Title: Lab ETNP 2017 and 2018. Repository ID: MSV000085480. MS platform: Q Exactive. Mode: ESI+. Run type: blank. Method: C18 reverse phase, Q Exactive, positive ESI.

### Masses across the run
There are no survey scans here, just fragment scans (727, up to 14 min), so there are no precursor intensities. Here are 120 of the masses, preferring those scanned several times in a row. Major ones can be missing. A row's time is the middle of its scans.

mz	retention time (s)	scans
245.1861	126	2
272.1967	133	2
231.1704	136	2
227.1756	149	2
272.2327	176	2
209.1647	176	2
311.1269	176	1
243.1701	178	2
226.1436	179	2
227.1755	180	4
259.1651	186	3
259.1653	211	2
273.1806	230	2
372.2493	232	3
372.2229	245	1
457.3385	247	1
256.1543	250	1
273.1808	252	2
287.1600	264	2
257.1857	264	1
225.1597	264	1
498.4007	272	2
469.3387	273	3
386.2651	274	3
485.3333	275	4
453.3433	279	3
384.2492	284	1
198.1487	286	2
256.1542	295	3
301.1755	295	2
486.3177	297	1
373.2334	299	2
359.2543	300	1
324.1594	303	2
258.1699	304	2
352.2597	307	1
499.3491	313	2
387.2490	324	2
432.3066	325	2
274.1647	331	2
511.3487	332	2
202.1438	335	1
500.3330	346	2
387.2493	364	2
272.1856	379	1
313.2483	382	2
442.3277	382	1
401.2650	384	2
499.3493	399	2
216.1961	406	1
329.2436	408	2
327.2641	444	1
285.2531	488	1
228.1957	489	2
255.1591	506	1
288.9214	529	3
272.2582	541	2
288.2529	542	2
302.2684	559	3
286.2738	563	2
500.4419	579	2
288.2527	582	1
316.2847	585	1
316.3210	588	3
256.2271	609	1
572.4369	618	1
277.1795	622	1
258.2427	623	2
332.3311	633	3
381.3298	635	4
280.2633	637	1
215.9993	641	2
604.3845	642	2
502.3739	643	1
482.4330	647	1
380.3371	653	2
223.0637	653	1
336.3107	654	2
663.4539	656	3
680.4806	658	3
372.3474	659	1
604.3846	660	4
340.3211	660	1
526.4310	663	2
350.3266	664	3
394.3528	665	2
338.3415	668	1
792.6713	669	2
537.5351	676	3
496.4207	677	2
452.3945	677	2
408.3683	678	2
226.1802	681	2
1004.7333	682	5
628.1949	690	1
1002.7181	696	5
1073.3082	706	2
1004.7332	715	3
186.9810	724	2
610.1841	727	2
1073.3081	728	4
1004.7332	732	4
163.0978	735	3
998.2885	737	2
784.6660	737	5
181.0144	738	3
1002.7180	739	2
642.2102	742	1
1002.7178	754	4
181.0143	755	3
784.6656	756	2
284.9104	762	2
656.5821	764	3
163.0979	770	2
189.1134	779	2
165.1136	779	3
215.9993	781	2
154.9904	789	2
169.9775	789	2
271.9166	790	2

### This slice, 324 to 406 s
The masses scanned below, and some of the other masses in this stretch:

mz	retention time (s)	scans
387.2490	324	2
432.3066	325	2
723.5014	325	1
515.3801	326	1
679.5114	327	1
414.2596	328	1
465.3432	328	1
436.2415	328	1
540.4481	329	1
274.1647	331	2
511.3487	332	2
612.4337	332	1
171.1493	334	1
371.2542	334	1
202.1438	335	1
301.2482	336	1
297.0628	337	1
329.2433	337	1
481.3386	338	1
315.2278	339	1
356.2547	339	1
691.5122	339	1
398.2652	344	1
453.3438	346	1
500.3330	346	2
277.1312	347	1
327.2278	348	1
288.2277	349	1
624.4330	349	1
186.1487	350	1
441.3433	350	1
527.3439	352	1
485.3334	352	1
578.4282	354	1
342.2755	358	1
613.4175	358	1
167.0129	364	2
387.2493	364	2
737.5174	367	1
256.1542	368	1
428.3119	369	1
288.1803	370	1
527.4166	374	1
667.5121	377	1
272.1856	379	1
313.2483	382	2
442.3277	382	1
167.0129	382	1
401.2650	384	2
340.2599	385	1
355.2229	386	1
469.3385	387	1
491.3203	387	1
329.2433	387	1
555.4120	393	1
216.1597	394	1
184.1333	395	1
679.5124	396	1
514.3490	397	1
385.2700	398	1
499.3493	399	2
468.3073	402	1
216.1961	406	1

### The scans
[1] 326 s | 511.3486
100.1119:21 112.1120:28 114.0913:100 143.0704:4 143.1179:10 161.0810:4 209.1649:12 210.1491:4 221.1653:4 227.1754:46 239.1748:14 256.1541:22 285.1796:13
Fragments with one fitting formula: 143.1179 C7H15N2O+, 114.0913 C6H12NO+, 112.1120 C7H14N+, 100.1119 C6H14N+. Candidate ion formulas, none certain: C26H47N4O6+, score 0.42.

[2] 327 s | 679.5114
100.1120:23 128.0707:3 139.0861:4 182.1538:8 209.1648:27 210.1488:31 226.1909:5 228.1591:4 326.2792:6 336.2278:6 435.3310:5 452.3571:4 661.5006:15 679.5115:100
Tentatively O=C1CCCCC(=O)NCCCCCCNC(=O)CCCCC(=O)NCCCCCCNC(=O)CCCCC(=O)NCCCCCCN1 or a related isomer (C36H66N6O6, [M+H]+). Likely class: Lactams.
Peak assignments:
679.5115 = C36H67N6O6+ (precursor)
661.5006 = C36H65N6O5+ loss of H2O
336.2278 = C18H30N3O3+
326.2792 = C18H36N3O2+
228.1591 = C12H22NO3+
226.1909 = C12H24N3O+
210.1488 = C12H20NO2+
209.1648 = C12H21N2O+
182.1538 = C11H20NO+
139.0861 = C7H11N2O+
128.0707 = C6H10NO2+
100.1120 = C6H14N+
Candidates for C36H66N6O6 [M+H]+, with the chance of each:
O=C1CCCCC(=O)NCCCCCCNC(=O)CCCCC(=O)NCCCCCCNC(=O)CCCCC(=O)NCCCCCCN1, p=35%
other, p=65%

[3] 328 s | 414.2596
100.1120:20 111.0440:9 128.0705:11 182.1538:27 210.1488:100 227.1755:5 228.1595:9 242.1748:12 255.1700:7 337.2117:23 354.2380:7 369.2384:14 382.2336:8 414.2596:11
Ion C20H36N3O6+, likely [M+H]+ of C20H35N3O6; structure open.
Peak assignments:
414.2596 = C20H36N3O6+ (precursor)
382.2336 = C19H32N3O5+ loss of CH4O
369.2384 = C19H33N2O5+ loss of CH3NO
354.2380 = C18H32N3O4+ loss of C2H4O2
337.2117 = C18H29N2O4+ loss of C2H7NO2
255.1700 = C13H23N2O3+
242.1748 = C13H24NO3+
228.1595 = C12H22NO3+
227.1755 = C12H23N2O2+
210.1488 = C12H20NO2+
182.1538 = C11H20NO+
128.0705 = C6H10NO2+
111.0440 = C6H7O2+
100.1120 = C6H14N+

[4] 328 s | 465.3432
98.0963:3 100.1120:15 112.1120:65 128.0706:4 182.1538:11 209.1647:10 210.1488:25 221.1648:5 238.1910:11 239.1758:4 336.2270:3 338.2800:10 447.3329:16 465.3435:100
Ion formula C25H45N4O4+; adduct and structure open.
Peak assignments:
465.3435 = C25H45N4O4+ (precursor)
447.3329 = C25H43N4O3+ loss of H2O
338.2800 = C19H36N3O2+
336.2270 = C18H30N3O3+
239.1758 = C13H23N2O2+
238.1910 = C13H24N3O+
221.1648 = C13H21N2O+
210.1488 = C12H20NO2+
209.1647 = C12H21N2O+
182.1538 = C11H20NO+
128.0706 = C6H10NO2+
112.1120 = C7H14N+
100.1120 = C6H14N+
98.0963 = C6H12N+

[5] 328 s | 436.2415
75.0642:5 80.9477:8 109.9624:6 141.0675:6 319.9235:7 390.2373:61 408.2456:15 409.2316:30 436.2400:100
Comes out with scan 3, and the two masses fit one molecule, C20H35N3O6, as [M+H]+ there and [M+Na]+ here. The ion is then C20H35N3NaO6+.
Peak assignments:
436.2400 = C20H35N3NaO6+ (precursor)
409.2316 = C19H34N2NaO6+ loss of HCN
408.2456 = C19H35N3NaO5+ loss of CO
390.2373 = C19H33N3NaO4+ loss of CH2O2

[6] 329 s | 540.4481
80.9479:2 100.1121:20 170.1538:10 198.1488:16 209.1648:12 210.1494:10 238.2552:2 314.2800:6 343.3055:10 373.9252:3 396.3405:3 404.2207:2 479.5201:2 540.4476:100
Ion C29H58N5O4+, likely [M+H]+ of C29H57N5O4; structure open.
Peak assignments:
540.4476 = C29H58N5O4+ (precursor)
343.3055 = C18H39N4O2+
314.2800 = C17H36N3O2+
210.1494 = C12H20NO2+
209.1648 = C12H21N2O+
198.1488 = C11H20NO2+
170.1538 = C10H20NO+
100.1121 = C6H14N+

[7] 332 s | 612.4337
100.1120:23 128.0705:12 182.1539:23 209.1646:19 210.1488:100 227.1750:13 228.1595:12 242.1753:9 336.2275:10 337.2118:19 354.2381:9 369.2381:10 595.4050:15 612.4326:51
Ion C31H58N5O7+, likely [M+H]+ of C31H57N5O7; structure open. Likely class: Fatty Acyls.
Peak assignments:
612.4326 = C31H58N5O7+ (precursor)
595.4050 = C31H55N4O7+ loss of NH3
369.2381 = C19H33N2O5+
354.2381 = C18H32N3O4+
337.2118 = C18H29N2O4+
336.2275 = C18H30N3O3+
242.1753 = C13H24NO3+
228.1595 = C12H22NO3+
227.1750 = C12H23N2O2+
210.1488 = C12H20NO2+
209.1646 = C12H21N2O+
182.1539 = C11H20NO+
128.0705 = C6H10NO2+
100.1120 = C6H14N+

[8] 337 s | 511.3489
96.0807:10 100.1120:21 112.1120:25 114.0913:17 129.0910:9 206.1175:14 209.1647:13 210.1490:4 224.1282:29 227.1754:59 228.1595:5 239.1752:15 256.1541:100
Fragments with one fitting formula: 129.0910 C7H13O2+, 114.0913 C6H12NO+, 112.1120 C7H14N+, 100.1120 C6H14N+, 96.0807 C6H10N+. Candidate ion formulas, none certain: C26H47N4O6+, score 0.49.

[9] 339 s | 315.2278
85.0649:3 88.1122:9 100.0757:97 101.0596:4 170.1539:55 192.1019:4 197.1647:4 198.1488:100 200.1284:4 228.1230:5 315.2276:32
Ion C16H31N2O4+, likely [M+H]+ of C16H30N2O4; structure open.
Peak assignments:
315.2276 = C16H31N2O4+ (precursor)
228.1230 = C11H18NO4+ loss of C5H13N
198.1488 = C11H20NO2+
170.1539 = C10H20NO+
101.0596 = C5H9O2+
100.0757 = C5H10NO+
88.1122 = C5H14N+
Candidates for C16H30N2O4 [M+H]+, with the chance of each:
CCCCCNC(=O)CCCCC(=O)NCCCCC(=O)O (in silico), p=11%
other, p=89%

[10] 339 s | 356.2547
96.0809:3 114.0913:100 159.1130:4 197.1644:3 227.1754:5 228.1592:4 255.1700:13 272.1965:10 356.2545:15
Ion C18H34N3O4+, likely [M+H]+ of C18H33N3O4; structure open. Likely class: Fatty Acyls.
Peak assignments:
356.2545 = C18H34N3O4+ (precursor)
272.1965 = C13H26N3O3+ loss of C5H8O
255.1700 = C13H23N2O3+
228.1592 = C12H22NO3+
227.1754 = C12H23N2O2+
159.1130 = C7H15N2O2+
114.0913 = C6H12NO+

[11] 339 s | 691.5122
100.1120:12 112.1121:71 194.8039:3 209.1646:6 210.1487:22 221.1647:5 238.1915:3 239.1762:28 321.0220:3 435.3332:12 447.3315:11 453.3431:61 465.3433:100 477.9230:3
Fragments with one fitting formula: 112.1121 C7H14N+, 100.1120 C6H14N+.

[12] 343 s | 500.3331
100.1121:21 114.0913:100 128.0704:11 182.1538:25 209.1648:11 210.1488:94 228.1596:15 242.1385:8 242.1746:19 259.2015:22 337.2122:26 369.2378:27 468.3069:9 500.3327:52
Ion C25H46N3O7+, likely [M+H]+ of C25H45N3O7; structure open. Likely class: Fatty Acyls.
Peak assignments:
500.3327 = C25H46N3O7+ (precursor)
468.3069 = C24H42N3O6+ loss of CH4O
369.2378 = C19H33N2O5+
337.2122 = C18H29N2O4+
259.2015 = C13H27N2O3+
242.1746 = C13H24NO3+
242.1385 = C12H20NO4+
228.1596 = C12H22NO3+
210.1488 = C12H20NO2+
209.1648 = C12H21N2O+
182.1538 = C11H20NO+
128.0704 = C6H10NO2+
114.0913 = C6H12NO+
100.1121 = C6H14N+

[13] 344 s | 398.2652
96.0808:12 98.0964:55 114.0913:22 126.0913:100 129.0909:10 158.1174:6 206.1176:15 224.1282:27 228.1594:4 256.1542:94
Best ion formula, uncertain: C20H36N3O5+.
Peak assignments:
256.1542 = C13H22NO4+
228.1594 = C12H22NO3+
224.1282 = C12H18NO3+
206.1176 = C12H16NO2+
158.1174 = C8H16NO2+
129.0909 = C7H13O2+
126.0913 = C7H12NO+
114.0913 = C6H12NO+
98.0964 = C6H12N+
96.0808 = C6H10N+

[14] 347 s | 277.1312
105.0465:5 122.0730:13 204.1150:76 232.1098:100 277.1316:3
Likely calcium adduct ion: CaC9H23N3O4+.

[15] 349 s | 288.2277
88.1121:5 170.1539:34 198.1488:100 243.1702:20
Neutral losses: C2H7N to 243.1702. Candidate ion formulas, none certain: C14H30N3O3+, score 0.76. If right, neutral C14H29N3O3, [M+H]+. Assuming C14H30N3O3+: fragment formulas: 243.1702 C12H23N2O3+, 198.1488 C11H20NO2+, 170.1539 C10H20NO+, 88.1121 C5H14N+.

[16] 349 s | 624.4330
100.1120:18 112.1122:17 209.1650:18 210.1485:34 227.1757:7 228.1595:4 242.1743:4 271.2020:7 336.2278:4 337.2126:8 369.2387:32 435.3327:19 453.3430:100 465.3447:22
Fragments with one fitting formula: 112.1122 C7H14N+, 100.1120 C6H14N+.

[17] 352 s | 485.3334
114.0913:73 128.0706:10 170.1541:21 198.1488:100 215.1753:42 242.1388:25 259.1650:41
Best ion formula, uncertain: C24H45N4O6+. The call may need more than this one scan.
Peak assignments:
259.1650 = C12H23N2O4+
242.1388 = C12H20NO4+
215.1753 = C11H23N2O2+
198.1488 = C11H20NO2+
170.1541 = C10H20NO+
128.0706 = C6H10NO2+
114.0913 = C6H12NO+

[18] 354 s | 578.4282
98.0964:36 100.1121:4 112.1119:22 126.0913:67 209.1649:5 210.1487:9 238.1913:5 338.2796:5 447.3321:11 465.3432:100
Fragments with one fitting formula: 126.0913 C7H12NO+, 112.1119 C7H14N+, 98.0964 C6H12N+.

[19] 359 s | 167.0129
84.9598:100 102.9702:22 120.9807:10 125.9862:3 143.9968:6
Reads as inorganic or metal-containing ion.

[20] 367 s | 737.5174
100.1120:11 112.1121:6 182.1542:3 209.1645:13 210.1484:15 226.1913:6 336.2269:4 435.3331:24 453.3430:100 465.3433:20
Fragments with one fitting formula: 112.1121 C7H14N+, 100.1120 C6H14N+.

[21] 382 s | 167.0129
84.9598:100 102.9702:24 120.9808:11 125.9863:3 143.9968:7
Reads as inorganic or metal-containing ion.

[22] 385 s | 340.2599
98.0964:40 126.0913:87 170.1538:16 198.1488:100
Best ion formula, uncertain: C18H34N3O3+.
Peak assignments:
198.1488 = C11H20NO2+
170.1538 = C10H20NO+
126.0913 = C7H12NO+
98.0964 = C6H12N+

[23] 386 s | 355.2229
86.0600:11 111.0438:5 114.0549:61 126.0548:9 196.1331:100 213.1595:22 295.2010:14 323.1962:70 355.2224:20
Ion C18H31N2O5+, likely [M+H]+ of C18H30N2O5; structure open.
Peak assignments:
355.2224 = C18H31N2O5+ (precursor)
323.1962 = C17H27N2O4+ loss of CH4O
295.2010 = C16H27N2O3+ loss of C2H4O2
213.1595 = C11H21N2O2+
196.1331 = C11H18NO2+
126.0548 = C6H8NO2+
114.0549 = C5H8NO2+
111.0438 = C6H7O2+
86.0600 = C4H8NO+

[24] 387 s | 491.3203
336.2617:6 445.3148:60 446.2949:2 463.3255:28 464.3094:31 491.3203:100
Ion C24H44N4NaO5+, likely [M+Na]+ of C24H44N4O5; structure open. Another ion of the same compound would help confirm this.
Peak assignments:
491.3203 = C24H44N4NaO5+ (precursor)
464.3094 = C23H43N3NaO5+ loss of HCN
463.3255 = C23H44N4NaO4+ loss of CO
445.3148 = C23H42N4NaO3+ loss of CH2O2
336.2617 = C17H35N3NaO2+

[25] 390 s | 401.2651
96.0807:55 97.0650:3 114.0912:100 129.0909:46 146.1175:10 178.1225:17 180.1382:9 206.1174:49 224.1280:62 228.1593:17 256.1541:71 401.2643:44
[M+H]+ of C20H36N2O6; best candidate, uncertain: COC(=O)CCCCCNC(=O)CCCCC(=O)NCCCCCC(=O)OC. Likely class: Fatty Acyls.
Peak assignments:
401.2643 = C20H37N2O6+ (precursor)
256.1541 = C13H22NO4+
228.1593 = C12H22NO3+
224.1280 = C12H18NO3+
206.1174 = C12H16NO2+
180.1382 = C11H18NO+
178.1225 = C11H16NO+
146.1175 = C7H16NO2+
129.0909 = C7H13O2+
114.0912 = C6H12NO+
96.0807 = C6H10N+
Candidates for C20H36N2O6 [M+H]+, with the chance of each:
COC(=O)CCCCCNC(=O)CCCCC(=O)NCCCCCC(=O)OC, p=63%
other, p=37%

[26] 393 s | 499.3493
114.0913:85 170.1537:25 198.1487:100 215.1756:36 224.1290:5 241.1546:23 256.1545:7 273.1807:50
Best ion formula, uncertain: C25H47N4O6+.
Peak assignments:
273.1807 = C13H25N2O4+
256.1545 = C13H22NO4+
241.1546 = C12H21N2O3+
224.1290 = C12H18NO3+
215.1756 = C11H23N2O2+
198.1487 = C11H20NO2+
170.1537 = C10H20NO+
114.0913 = C6H12NO+

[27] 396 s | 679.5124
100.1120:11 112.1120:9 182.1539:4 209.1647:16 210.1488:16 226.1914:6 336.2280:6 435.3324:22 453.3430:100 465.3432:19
Ion C36H67N6O6+, likely [M+H]+ of C36H66N6O6; structure open.
Peak assignments:
465.3432 = C25H45N4O4+
453.3430 = C24H45N4O4+
435.3324 = C24H43N4O3+
336.2280 = C18H30N3O3+
226.1914 = C12H24N3O+
210.1488 = C12H20NO2+
209.1647 = C12H21N2O+
112.1120 = C7H14N+
100.1120 = C6H14N+

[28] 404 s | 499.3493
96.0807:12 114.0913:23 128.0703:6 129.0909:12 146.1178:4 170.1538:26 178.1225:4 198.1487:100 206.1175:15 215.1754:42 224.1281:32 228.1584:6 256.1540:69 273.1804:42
Best ion formula, uncertain: C25H47N4O6+.
Peak assignments:
273.1804 = C13H25N2O4+
256.1540 = C13H22NO4+
224.1281 = C12H18NO3+
215.1754 = C11H23N2O2+
206.1175 = C12H16NO2+
198.1487 = C11H20NO2+
170.1538 = C10H20NO+
146.1178 = C7H16NO2+
129.0909 = C7H13O2+
128.0703 = C6H10NO2+
114.0913 = C6H12NO+
96.0807 = C6H10N+

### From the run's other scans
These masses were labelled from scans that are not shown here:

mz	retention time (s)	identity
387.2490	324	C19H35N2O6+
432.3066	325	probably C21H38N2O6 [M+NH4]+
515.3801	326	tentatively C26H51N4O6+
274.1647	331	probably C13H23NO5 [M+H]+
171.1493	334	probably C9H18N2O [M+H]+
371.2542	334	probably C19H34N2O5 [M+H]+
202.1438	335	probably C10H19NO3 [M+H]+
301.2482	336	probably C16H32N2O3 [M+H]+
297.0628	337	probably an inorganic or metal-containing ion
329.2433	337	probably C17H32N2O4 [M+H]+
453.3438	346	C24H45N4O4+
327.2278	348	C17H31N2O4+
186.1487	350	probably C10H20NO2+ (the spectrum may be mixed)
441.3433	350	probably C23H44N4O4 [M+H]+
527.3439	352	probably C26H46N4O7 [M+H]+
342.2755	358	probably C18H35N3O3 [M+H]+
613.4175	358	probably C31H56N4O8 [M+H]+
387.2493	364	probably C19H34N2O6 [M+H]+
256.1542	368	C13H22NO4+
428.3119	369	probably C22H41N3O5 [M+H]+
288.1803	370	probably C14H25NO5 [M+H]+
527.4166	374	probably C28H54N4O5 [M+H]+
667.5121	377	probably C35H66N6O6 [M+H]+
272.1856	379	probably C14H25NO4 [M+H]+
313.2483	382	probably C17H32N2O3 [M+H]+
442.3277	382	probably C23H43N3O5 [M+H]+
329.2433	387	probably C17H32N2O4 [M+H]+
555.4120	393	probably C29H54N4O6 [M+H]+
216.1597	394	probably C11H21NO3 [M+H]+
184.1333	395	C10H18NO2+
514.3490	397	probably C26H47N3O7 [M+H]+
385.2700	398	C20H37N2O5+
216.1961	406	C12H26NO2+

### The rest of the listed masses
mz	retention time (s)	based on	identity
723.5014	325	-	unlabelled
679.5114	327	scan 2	tentatively O=C1CCCCC(=O)NCCCCCCNC(=O)CCCCC(=O)NCCCCCCNC(=O)CCCCC(=O)NCCCCCCN1 or an isomer, C36H66N6O6 [M+H]+, usually a lab contaminant
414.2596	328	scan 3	probably C20H35N3O6 [M+H]+
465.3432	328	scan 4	C25H45N4O4+
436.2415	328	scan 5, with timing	probably [M+Na]+ of the molecule that gives 414.2596 (C20H35N3O6)
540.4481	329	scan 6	probably C29H57N5O4 [M+H]+
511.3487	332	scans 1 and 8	unlabelled
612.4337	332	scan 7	probably C31H57N5O7 [M+H]+
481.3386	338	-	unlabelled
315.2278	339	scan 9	probably C16H30N2O4 [M+H]+
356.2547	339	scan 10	probably C18H33N3O4 [M+H]+
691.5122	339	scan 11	unlabelled
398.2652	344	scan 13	tentatively C20H36N3O5+
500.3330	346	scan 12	probably C25H45N3O7 [M+H]+
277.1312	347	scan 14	probably a calcium adduct ion
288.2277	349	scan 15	unlabelled
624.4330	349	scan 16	unlabelled
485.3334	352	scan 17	tentatively C24H45N4O6+
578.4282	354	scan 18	unlabelled
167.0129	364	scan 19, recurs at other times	probably an inorganic or metal-containing ion (perhaps background, or a peak's tail)
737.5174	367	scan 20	unlabelled
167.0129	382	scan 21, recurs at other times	probably an inorganic or metal-containing ion (perhaps background, or a peak's tail)
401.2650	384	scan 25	tentatively COC(=O)CCCCCNC(=O)CCCCC(=O)NCCCCCC(=O)OC, C20H36N2O6 [M+H]+, usually a lab contaminant
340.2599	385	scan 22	tentatively C18H34N3O3+
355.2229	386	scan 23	probably C18H30N2O5 [M+H]+
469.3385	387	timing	probably [M+H]+ of the molecule that gives 491.3203 (C24H44N4O5)
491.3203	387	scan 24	probably C24H44N4O5 [M+Na]+
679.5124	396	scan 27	probably C36H66N6O6 [M+H]+
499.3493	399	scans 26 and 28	tentatively C25H47N4O6+
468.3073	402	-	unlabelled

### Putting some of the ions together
- At 328 s, 2 masses probably come from one molecule, C20H35N3O6: 414.2596 [M+H]+ and 436.2415 [M+Na]+.
- At 387 s, 2 masses probably come from one molecule, C24H44N4O5: 491.3203 [M+Na]+ and 469.3385 [M+H]+.